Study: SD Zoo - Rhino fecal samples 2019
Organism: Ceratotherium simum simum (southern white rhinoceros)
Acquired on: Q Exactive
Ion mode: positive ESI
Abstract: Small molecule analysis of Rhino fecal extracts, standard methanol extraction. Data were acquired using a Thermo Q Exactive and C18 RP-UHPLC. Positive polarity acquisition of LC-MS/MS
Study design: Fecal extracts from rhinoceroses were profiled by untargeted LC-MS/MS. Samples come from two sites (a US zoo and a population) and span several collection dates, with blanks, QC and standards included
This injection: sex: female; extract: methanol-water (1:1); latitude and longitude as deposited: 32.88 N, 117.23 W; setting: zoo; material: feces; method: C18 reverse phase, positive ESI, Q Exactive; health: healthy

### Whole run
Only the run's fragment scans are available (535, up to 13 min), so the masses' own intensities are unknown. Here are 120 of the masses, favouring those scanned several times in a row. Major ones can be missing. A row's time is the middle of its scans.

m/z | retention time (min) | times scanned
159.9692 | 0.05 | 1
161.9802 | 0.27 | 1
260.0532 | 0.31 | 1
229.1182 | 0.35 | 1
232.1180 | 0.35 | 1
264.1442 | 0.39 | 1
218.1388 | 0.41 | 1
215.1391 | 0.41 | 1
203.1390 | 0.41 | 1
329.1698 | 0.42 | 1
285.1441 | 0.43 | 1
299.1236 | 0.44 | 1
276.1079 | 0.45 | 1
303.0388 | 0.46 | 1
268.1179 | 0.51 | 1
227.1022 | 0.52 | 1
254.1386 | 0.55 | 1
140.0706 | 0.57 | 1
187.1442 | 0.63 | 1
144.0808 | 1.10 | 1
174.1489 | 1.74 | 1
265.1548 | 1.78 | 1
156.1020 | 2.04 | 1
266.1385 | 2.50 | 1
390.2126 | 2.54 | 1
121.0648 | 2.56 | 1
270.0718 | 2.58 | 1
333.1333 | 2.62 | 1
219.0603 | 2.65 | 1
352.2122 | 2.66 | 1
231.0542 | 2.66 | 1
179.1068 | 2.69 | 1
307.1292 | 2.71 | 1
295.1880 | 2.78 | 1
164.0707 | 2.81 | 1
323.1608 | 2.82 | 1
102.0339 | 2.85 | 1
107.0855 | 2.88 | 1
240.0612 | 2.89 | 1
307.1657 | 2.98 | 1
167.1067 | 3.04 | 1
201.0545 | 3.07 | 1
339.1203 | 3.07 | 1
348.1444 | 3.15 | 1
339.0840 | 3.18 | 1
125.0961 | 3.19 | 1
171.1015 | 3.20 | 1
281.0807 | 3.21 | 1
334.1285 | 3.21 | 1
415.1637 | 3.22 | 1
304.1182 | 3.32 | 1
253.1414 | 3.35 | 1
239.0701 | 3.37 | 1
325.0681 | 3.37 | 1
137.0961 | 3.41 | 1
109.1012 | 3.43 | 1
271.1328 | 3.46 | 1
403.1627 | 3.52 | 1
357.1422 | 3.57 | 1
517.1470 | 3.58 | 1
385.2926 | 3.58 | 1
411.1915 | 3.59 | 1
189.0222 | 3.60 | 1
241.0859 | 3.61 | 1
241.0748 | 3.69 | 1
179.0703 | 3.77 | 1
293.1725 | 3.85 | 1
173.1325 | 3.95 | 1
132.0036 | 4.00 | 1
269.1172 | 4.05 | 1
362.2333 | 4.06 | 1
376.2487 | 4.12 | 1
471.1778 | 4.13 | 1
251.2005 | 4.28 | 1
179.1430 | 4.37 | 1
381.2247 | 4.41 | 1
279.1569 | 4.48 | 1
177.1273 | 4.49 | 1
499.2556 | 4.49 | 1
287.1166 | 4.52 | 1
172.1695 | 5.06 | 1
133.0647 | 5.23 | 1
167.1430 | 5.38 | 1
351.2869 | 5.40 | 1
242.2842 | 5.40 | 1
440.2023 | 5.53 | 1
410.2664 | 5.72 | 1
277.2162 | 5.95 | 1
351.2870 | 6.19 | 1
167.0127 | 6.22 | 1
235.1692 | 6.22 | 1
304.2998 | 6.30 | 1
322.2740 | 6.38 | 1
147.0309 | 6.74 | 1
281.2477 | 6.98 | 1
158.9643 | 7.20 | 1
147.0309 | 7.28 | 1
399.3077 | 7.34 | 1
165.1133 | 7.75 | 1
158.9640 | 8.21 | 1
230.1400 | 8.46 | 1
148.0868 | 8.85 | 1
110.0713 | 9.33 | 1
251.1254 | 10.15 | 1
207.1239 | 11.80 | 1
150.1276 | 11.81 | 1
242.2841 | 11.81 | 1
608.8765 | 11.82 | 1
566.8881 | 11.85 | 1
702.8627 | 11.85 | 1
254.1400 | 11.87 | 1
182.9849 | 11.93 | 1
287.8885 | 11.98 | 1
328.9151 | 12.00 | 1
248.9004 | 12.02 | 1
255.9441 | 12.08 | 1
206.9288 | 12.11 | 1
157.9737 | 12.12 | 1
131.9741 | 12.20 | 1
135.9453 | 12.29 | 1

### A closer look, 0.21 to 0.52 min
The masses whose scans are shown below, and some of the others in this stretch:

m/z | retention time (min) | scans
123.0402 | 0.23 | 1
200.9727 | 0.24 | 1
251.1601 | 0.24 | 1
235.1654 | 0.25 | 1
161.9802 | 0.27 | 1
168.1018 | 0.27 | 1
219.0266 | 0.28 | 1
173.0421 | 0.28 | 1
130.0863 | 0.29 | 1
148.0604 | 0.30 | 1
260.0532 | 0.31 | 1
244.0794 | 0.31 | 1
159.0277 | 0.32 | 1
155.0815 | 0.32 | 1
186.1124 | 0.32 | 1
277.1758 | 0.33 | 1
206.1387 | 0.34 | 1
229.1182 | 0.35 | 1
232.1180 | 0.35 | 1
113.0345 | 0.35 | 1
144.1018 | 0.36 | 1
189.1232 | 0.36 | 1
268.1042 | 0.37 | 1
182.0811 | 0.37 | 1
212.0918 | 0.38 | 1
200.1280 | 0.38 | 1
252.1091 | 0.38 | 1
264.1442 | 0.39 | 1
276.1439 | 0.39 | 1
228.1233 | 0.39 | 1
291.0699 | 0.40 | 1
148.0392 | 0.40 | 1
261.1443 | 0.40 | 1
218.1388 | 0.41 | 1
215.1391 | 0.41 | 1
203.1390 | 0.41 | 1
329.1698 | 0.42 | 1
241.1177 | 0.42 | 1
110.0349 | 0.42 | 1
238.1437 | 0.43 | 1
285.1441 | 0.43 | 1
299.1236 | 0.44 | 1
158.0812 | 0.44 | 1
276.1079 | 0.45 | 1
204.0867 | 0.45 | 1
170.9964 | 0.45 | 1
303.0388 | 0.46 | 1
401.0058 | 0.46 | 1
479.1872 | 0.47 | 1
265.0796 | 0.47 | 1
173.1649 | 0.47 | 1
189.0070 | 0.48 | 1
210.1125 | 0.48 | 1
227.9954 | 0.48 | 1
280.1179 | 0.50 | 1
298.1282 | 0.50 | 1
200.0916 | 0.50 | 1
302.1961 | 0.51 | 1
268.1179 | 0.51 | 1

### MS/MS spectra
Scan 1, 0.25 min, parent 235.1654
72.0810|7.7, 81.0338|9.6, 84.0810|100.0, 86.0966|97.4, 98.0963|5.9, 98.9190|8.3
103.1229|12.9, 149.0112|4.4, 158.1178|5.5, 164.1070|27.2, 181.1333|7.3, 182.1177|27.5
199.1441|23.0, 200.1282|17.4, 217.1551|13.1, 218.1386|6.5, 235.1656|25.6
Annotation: Ion C10H23N2O4+, likely [M+H]+ of C10H22N2O4; structure open. Class: Organooxygen compounds.
Assigned peaks: 235.1656: C10H23N2O4+ (precursor); 218.1386: C10H20NO4+; 217.1551: C10H21N2O3+; 200.1282: C10H18NO3+; 199.1441: C10H19N2O2+; 182.1177: C10H16NO2+; 181.1333: C10H17N2O+; 164.1070: C10H14NO+; 158.1178: C8H16NO2+; 103.1229: C5H15N2+; 98.0963: C6H12N+; 86.0966: C5H12N+; 84.0810: C5H10N+; 81.0338: C5H5O+; 72.0810: C4H10N+
Structure candidates for C10H22N2O4 [M+H]+, most likely first: 1-(5-aminopentylamino)-3,4,5-trihydroxypentan-2-one, NCCCCCNCC(=O)C(O)C(O)CO (0.39); NCCCCCNCC1OC(O)C(O)C1O (in silico) (0.03); not listed (0.58)

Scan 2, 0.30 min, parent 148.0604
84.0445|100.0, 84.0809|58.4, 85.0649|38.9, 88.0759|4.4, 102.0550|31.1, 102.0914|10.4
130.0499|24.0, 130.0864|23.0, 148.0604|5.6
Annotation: The ion is C5H10NO4+. Class: Carboxylic acids and derivatives.
Assigned peaks: 148.0604: C5H10NO4+ (precursor); 130.0499: C5H8NO3+; 102.0550: C4H8NO2+; 84.0445: C4H6NO+

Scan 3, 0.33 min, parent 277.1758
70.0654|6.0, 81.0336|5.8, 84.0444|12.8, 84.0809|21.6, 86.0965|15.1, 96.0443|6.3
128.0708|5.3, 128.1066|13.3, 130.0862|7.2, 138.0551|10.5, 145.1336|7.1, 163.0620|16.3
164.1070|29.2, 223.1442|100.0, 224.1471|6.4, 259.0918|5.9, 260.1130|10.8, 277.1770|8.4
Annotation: Ion C12H25N2O5+, likely [M+H]+ of C12H24N2O5; structure open. Class: Organooxygen compounds.
Assigned peaks: 277.1770: C12H25N2O5+ (precursor); 223.1442: C12H19N2O2+; 164.1070: C10H14NO+; 163.0620: C9H9NO2+•; 145.1336: C7H17N2O+; 138.0551: C7H8NO2+; 130.0862: C6H12NO2+; 128.1066: C7H14NO+; 128.0708: C6H10NO2+; 96.0443: C5H6NO+; 86.0965: C5H12N+; 84.0809: C5H10N+; 84.0444: C4H6NO+; 81.0336: C5H5O+; 70.0654: C4H8N+
Structure candidates for C12H24N2O5 [M+H]+, most likely first: CC(=O)NCCCCCNCC(=O)C(O)C(O)CO (in silico) (0.15); CC(=O)NCCCCCNCC1(O)OCC(O)C1O (in silico) (0.05); not listed (0.80)

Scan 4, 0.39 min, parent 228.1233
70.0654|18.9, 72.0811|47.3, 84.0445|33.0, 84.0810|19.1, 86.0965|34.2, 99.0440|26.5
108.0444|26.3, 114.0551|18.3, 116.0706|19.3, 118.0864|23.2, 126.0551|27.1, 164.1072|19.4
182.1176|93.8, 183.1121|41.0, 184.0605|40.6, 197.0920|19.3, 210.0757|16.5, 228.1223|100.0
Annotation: Ion C11H18NO4+, likely [M+H]+ of C11H17NO4; structure open.
Assigned peaks: 228.1223: C11H18NO4+ (precursor); 184.0605: C8H10NO4+; 182.1176: C10H16NO2+; 164.1072: C10H14NO+; 126.0551: C6H8NO2+; 118.0864: C5H12NO2+; 116.0706: C5H10NO2+; 114.0551: C5H8NO2+; 108.0444: C6H6NO+; 99.0440: C5H7O2+; 86.0965: C5H12N+; 84.0810: C5H10N+; 84.0445: C4H6NO+; 72.0811: C4H10N+; 70.0654: C4H8N+

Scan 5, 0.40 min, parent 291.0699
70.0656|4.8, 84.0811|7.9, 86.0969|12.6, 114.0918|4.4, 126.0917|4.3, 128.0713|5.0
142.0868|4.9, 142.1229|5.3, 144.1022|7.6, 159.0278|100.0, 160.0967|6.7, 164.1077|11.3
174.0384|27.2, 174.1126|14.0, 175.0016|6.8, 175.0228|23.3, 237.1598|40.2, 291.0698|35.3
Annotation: Likely Inosine, O=c1nc[nH]c2c1ncn2C1OC(CO)C(O)C1O (C10H12N4O5, [M+Na]+). Class: Purine nucleosides. This scan alone may not settle the call.
Assigned peaks: 291.0698: C10H12N4NaO5+ (precursor); 175.0228: C5H4N4NaO2+; 159.0278: C5H4N4NaO+; 142.0868: C7H12NO2+; 128.0713: C6H10NO2+; 126.0917: C7H12NO+; 84.0811: C5H10N+; 70.0656: C4H8N+
Structure candidates for C10H12N4O5 [M+Na]+, most likely first: Inosine, O=c1nc[nH]c2c1ncn2C1OC(CO)C(O)C1O (0.75); not listed (0.25)

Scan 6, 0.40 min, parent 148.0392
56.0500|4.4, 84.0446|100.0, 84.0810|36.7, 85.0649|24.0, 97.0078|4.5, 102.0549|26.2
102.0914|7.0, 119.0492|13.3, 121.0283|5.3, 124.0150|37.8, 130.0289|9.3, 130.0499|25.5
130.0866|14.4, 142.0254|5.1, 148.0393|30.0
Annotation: Tentative composition C8H6NO2+. May be an in-source fragment. Much of the strong signal is not assigned to this ion.

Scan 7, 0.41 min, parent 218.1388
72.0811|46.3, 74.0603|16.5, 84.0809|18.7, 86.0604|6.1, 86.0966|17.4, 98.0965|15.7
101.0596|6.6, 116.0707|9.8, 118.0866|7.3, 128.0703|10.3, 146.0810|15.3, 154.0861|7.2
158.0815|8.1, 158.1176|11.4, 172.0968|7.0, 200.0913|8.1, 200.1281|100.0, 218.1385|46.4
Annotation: The ion is C10H20NO4+.
Assigned peaks: 218.1385: C10H20NO4+ (precursor); 200.1281: C10H18NO3+; 172.0968: C8H14NO3+; 158.1176: C8H16NO2+; 158.0815: C7H12NO3+; 154.0861: C8H12NO2+; 146.0810: C6H12NO3+; 128.0703: C6H10NO2+; 118.0866: C5H12NO2+; 116.0707: C5H10NO2+; 101.0596: C5H9O2+; 98.0965: C6H12N+; 86.0966: C5H12N+; 86.0604: C4H8NO+; 84.0809: C5H10N+; 74.0603: C3H8NO+; 72.0811: C4H10N+

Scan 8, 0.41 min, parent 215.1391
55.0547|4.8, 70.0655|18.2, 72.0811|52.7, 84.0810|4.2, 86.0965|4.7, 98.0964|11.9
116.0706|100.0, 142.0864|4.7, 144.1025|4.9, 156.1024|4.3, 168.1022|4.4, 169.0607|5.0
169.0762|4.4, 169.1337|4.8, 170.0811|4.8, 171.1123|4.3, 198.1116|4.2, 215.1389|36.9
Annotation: C10H18N2O3, [M+H]+: Valylproline or an isomer (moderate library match). CC(C)C(N)C(=O)N1CCCC1C(=O)O. (Carboxylic acids and derivatives).
Assigned peaks: 215.1389: C10H19N2O3+ (precursor); 170.0811: C8H12NO3+; 116.0706: C5H10NO2+; 86.0965: C5H12N+; 84.0810: C5H10N+; 72.0811: C4H10N+; 70.0655: C4H8N+; 55.0547: C4H7+

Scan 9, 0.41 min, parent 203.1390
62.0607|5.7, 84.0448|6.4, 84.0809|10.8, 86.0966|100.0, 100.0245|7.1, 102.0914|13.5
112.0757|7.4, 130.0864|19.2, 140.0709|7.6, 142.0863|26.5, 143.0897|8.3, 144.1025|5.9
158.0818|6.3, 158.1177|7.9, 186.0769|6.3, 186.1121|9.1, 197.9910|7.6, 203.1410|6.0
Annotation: The ion is C9H19N2O3+.
Assigned peaks: 203.1410: C9H19N2O3+ (precursor); 186.1121: C9H16NO3+; 158.1177: C8H16NO2+; 158.0818: C7H12NO3+; 144.1025: C7H14NO2+; 142.0863: C7H12NO2+; 140.0709: C7H10NO2+; 130.0864: C6H12NO2+; 112.0757: C6H10NO+; 102.0914: C5H12NO+; 86.0966: C5H12N+; 84.0809: C5H10N+; 84.0448: C4H6NO+; 62.0607: C2H8NO+

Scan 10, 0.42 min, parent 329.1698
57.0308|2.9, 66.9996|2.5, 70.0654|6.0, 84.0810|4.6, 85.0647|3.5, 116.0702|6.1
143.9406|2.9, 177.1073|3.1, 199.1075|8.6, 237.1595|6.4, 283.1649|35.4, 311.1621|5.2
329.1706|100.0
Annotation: Tentative composition C15H25N2O6+. This scan alone may not settle the call.
Assigned peaks: 329.1706: C15H25N2O6+ (precursor); 283.1649: C14H23N2O4+; 237.1595: C13H21N2O2+; 199.1075: C9H15N2O3+; 116.0702: C5H10NO2+; 85.0647: C5H9O+; 84.0810: C5H10N+; 70.0654: C4H8N+

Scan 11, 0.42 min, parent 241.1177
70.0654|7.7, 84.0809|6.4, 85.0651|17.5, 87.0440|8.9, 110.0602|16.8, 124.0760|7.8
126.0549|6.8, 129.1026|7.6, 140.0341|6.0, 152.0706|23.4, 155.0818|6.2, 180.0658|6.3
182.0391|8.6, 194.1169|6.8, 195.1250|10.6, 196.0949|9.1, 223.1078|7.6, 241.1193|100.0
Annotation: Tentative composition C11H17N2O4+. This scan alone may not settle the call.
Assigned peaks: 241.1193: C11H17N2O4+ (precursor); 223.1078: C11H15N2O3+; 180.0658: C9H10NO3+; 155.0818: C7H11N2O2+; 152.0706: C8H10NO2+; 140.0341: C6H6NO3+; 129.1026: C6H13N2O+; 126.0549: C6H8NO2+; 124.0760: C7H10NO+; 110.0602: C6H8NO+; 87.0440: C4H7O2+; 85.0651: C5H9O+; 84.0809: C5H10N+; 70.0654: C4H8N+

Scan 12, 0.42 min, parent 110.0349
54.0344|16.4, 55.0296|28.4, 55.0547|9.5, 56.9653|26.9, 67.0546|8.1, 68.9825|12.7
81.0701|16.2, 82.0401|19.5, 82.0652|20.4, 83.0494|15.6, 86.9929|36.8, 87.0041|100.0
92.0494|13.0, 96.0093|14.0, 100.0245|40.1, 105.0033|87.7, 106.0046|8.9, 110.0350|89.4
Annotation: The ion is C4H4N3O+. May be an in-source fragment. Much of the strong signal is not assigned to this ion.

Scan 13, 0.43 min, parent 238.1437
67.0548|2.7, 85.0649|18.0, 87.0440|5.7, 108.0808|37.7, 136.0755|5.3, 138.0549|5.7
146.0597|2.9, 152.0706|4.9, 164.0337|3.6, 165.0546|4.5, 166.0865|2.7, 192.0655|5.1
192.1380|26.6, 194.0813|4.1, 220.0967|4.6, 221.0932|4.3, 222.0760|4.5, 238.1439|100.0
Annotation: Ion C13H20NO3+, likely [M+H]+ of C13H19NO3; structure open.
Assigned peaks: 238.1439: C13H20NO3+ (precursor); 194.0813: C10H12NO3+; 192.1380: C12H18NO+; 166.0865: C9H12NO2+; 165.0546: C9H9O3+; 152.0706: C8H10NO2+; 138.0549: C7H8NO2+; 136.0755: C8H10NO+; 108.0808: C7H10N+; 87.0440: C4H7O2+; 85.0649: C5H9O+; 67.0548: C5H7+

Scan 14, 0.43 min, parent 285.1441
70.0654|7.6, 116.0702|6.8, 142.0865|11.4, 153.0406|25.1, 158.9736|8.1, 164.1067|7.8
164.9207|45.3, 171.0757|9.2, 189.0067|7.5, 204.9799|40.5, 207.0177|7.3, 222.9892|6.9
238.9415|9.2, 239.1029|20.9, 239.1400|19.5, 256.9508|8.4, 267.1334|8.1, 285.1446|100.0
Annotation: Tentative composition C13H21N2O5+. This scan alone may not settle the call.

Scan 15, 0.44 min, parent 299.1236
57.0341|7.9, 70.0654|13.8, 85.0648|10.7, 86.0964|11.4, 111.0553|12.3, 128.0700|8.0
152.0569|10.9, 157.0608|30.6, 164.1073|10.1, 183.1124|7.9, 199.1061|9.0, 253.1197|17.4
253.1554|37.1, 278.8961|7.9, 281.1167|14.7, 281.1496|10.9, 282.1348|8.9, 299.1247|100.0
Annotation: The ion is C13H19N2O6+. This ion alone may not settle the call.
Assigned peaks: 299.1247: C13H19N2O6+ (precursor); 183.1124: C9H15N2O2+; 164.1073: C10H14NO+; 157.0608: C6H9N2O3+; 128.0700: C6H10NO2+; 111.0553: C5H7N2O+; 86.0964: C5H12N+; 85.0648: C5H9O+; 70.0654: C4H8N+; 57.0341: C3H5O+

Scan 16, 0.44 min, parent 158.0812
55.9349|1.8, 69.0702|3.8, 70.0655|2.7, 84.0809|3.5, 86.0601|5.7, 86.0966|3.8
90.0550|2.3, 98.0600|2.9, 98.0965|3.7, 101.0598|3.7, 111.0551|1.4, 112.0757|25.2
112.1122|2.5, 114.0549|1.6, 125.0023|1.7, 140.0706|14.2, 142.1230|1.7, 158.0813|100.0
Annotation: Ion C7H12NO3+, likely [M+H]+ of C7H11NO3; structure open.
Assigned peaks: 158.0813: C7H12NO3+ (precursor); 140.0706: C7H10NO2+; 114.0549: C5H8NO2+; 112.0757: C6H10NO+; 101.0598: C5H9O2+; 98.0600: C5H8NO+; 90.0550: C3H8NO2+; 86.0966: C5H12N+; 86.0601: C4H8NO+; 84.0809: C5H10N+; 70.0655: C4H8N+; 69.0702: C5H9+

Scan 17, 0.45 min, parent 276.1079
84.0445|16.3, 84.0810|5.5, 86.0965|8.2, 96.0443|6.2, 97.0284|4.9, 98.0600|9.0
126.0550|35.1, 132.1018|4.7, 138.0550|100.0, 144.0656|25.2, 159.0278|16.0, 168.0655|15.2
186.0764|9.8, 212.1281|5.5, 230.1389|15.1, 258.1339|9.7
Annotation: The ion is C11H18NO7+. Class: Organooxygen compounds.
Assigned peaks: 186.0764: C8H12NO4+; 168.0655: C8H10NO3+; 144.0656: C6H10NO3+; 138.0550: C7H8NO2+; 132.1018: C6H14NO2+; 126.0550: C6H8NO2+; 98.0600: C5H8NO+; 97.0284: C5H5O2+; 96.0443: C5H6NO+; 86.0965: C5H12N+; 84.0810: C5H10N+; 84.0445: C4H6NO+

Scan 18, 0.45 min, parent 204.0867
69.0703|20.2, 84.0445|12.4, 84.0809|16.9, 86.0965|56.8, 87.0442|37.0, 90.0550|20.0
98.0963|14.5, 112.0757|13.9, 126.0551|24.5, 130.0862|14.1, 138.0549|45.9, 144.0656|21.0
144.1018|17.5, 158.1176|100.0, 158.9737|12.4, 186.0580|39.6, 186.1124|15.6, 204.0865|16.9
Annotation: Ion C8H14NO5+, likely [M+H]+ of C8H13NO5; structure open. Class: Carboxylic acids and derivatives.
Assigned peaks: 204.0865: C8H14NO5+ (precursor); 144.0656: C6H10NO3+; 138.0549: C7H8NO2+; 130.0862: C6H12NO2+; 126.0551: C6H8NO2+; 112.0757: C6H10NO+; 98.0963: C6H12N+; 90.0550: C3H8NO2+; 87.0442: C4H7O2+; 86.0965: C5H12N+; 84.0809: C5H10N+; 84.0445: C4H6NO+; 69.0703: C5H9+

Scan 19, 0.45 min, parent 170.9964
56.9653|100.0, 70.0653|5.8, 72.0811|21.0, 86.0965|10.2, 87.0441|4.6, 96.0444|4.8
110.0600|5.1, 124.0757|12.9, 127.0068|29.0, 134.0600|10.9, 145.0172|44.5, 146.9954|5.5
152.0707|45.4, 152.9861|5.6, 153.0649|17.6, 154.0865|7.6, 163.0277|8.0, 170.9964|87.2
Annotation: Losses from the precursor: CO2 to 127.0068.

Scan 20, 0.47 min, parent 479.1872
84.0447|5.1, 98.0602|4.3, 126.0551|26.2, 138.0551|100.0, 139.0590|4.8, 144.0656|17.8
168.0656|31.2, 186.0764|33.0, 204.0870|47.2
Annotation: Likely (NAG)(NAM)-None, CC(=O)NC1C(OC2C(CO)OC(O)C(NC(C)=O)C2OC(C)C(=O)O)OC(CO)C(O)C1O or a close isomer (C19H32N2O13, [M+H-H2O]+). Class: Organooxygen compounds.
Assigned peaks: 204.0870: C8H14NO5+; 186.0764: C8H12NO4+; 168.0656: C8H10NO3+; 144.0656: C6H10NO3+; 138.0551: C7H8NO2+; 126.0551: C6H8NO2+; 98.0602: C5H8NO+; 84.0447: C4H6NO+
Structure candidates, most likely first: (NAG)(NAM)-None, CC(=O)NC1C(OC2C(CO)OC(O)C(NC(C)=O)C2OC(C)C(=O)O)OC(CO)C(O)C1O as [M+H-H2O]+ (0.48); (NAG)(anNAM)-None, CC(=O)NC1C(OC2C3COC(O3)C(NC(C)=O)C2OC(C)C(=O)O)OC(CO)C(O)C1O as [M+H]+ (0.07); beta-MurNAc-(1->4)-GlcpNAc, CC(=O)NC1C(O)OC(CO)C(OC2OC(CO)C(O)C(OC(C)C(=O)O)C2NC(C)=O)C1O as [M+H-H2O]+ (0.07); CC(=O)NC1C(OC(=O)C(C)OC2C(O)C(CO)OC(O)C2NC(C)=O)OC(CO)C(O)C1O as [M+H-H2O]+ (0.03); not listed (0.35)

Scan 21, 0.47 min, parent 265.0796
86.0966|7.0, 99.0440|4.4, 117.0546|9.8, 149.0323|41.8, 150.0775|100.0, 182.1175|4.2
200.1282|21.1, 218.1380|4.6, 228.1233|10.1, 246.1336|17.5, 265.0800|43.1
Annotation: The ion is C10H14N2NaO5+.

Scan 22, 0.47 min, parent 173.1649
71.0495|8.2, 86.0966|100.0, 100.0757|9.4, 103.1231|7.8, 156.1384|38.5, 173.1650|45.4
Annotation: Ion C9H21N2O+, likely [M+H]+ of C9H20N2O; structure open. Class: Carboximidic acids and derivatives.
Assigned peaks: 173.1650: C9H21N2O+ (precursor); 156.1384: C9H18NO+; 103.1231: C5H15N2+; 100.0757: C5H10NO+; 86.0966: C5H12N+; 71.0495: C4H7O+
Structure candidates for C9H20N2O [M+H]+, most likely first: N-(5-aminopentyl)butanamide, CCCC(=O)NCCCCCN (in silico) (0.11); N-(5-aminopentyl)-2-methylpropanamide, CC(C)C(=O)NCCCCCN (0.05); not listed (0.84)

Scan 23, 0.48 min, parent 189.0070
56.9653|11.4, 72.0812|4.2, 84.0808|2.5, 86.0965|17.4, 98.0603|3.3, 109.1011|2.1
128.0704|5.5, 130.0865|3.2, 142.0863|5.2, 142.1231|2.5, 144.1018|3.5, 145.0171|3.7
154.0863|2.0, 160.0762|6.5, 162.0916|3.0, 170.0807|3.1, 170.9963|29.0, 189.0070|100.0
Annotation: Losses from the precursor: H2O to 170.9963, CO2 to 145.0171, C5H8O4 to 56.9653.

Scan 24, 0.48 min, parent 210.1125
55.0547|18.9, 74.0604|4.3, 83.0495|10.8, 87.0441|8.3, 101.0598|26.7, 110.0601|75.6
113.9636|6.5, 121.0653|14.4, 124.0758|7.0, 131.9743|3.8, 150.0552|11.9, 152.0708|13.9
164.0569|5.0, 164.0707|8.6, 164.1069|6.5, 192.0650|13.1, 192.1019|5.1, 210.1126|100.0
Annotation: The ion is C11H16NO3+.
Assigned peaks: 210.1126: C11H16NO3+ (precursor); 192.1019: C11H14NO2+; 164.1069: C10H14NO+; 164.0707: C9H10NO2+; 152.0708: C8H10NO2+; 150.0552: C8H8NO2+; 124.0758: C7H10NO+; 121.0653: C8H9O+; 110.0601: C6H8NO+; 101.0598: C5H9O2+; 87.0441: C4H7O2+; 83.0495: C5H7O+; 74.0604: C3H8NO+; 55.0547: C4H7+
Structure candidates for C11H15NO3 [M+H]+, most likely first: 5-(4-methyl-2-oxo-1-pyridinyl)pentanoic acid, Cc1ccn(CCCCC(=O)O)c(=O)c1 (0.06); 5-(3-methyl-2-oxo-1-pyridinyl)pentanoic acid, Cc1cccn(CCCCC(=O)O)c1=O (0.04); not listed (0.90)

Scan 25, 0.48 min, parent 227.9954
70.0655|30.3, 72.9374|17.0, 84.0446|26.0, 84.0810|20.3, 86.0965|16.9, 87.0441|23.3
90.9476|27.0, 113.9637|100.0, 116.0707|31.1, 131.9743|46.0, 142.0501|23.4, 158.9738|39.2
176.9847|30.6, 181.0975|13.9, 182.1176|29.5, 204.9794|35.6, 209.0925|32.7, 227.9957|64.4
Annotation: Unassigned.

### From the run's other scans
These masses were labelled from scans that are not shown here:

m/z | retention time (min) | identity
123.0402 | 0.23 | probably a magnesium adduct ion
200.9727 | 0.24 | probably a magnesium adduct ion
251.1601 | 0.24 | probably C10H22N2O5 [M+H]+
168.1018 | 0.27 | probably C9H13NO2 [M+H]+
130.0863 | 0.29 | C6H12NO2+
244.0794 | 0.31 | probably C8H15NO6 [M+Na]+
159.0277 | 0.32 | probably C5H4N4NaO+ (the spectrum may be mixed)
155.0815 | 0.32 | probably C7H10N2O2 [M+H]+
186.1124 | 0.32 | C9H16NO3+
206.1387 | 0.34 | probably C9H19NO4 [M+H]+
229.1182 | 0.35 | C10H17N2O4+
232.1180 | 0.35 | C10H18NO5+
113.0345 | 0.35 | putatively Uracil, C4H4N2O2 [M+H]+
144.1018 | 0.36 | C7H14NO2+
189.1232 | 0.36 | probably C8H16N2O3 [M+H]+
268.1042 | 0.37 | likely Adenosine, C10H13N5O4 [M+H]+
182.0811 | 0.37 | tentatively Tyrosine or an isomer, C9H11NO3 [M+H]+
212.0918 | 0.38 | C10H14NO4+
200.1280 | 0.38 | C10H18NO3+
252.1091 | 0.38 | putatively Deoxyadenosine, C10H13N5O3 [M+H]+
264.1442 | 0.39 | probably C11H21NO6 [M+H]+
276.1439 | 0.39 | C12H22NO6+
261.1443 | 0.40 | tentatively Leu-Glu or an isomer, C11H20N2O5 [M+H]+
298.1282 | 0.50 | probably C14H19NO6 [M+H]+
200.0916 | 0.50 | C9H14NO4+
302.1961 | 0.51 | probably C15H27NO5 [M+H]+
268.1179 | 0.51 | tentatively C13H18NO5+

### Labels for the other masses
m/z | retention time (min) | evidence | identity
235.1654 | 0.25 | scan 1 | probably C10H22N2O4 [M+H]+
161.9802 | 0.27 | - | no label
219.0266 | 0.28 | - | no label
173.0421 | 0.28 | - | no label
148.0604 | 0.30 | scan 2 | C5H10NO4+
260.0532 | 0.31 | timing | probably [M+K]+ of the molecule that gives 244.0794 (C8H15NO6)
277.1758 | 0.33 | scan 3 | probably C12H24N2O5 [M+H]+
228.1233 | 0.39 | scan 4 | probably C11H17NO4 [M+H]+
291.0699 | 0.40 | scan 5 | likely Inosine, C10H12N4O5 [M+Na]+
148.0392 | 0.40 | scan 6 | tentatively C8H6NO2+ (the spectrum may be mixed)
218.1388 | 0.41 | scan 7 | C10H20NO4+
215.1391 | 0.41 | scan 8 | tentatively Valylproline or an isomer, C10H18N2O3 [M+H]+
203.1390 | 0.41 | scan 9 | C9H19N2O3+
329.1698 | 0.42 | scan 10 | tentatively C15H25N2O6+
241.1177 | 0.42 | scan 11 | tentatively C11H17N2O4+
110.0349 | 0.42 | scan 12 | probably C4H4N3O+ (the spectrum may be mixed)
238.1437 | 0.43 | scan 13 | probably C13H19NO3 [M+H]+
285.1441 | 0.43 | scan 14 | tentatively C13H21N2O5+
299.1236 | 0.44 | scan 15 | probably C13H19N2O6+
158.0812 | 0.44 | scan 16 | probably C7H11NO3 [M+H]+
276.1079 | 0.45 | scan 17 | C11H18NO7+
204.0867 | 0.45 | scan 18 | probably C8H13NO5 [M+H]+
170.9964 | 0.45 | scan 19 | no label
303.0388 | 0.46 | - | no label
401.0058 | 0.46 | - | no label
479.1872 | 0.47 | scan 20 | likely (NAG)(NAM)-None or an isomer, C19H32N2O13 [M+H-H2O]+
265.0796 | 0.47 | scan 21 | probably C10H14N2NaO5+
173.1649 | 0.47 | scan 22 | probably C9H20N2O [M+H]+
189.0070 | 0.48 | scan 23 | no label
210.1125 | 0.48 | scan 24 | C11H16NO3+
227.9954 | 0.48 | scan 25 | no label
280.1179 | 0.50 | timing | probably [M+H-H2O]+ of the molecule that gives 298.1282 (C14H19NO6)

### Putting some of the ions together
- At 0.31 min, 2 masses probably come from one molecule, C8H15NO6: 244.0794 [M+Na]+ and 260.0532 [M+K]+.
- At 0.50 min, 2 masses probably come from one molecule, C14H19NO6: 298.1282 [M+H]+ and 280.1179 [M+H-H2O]+.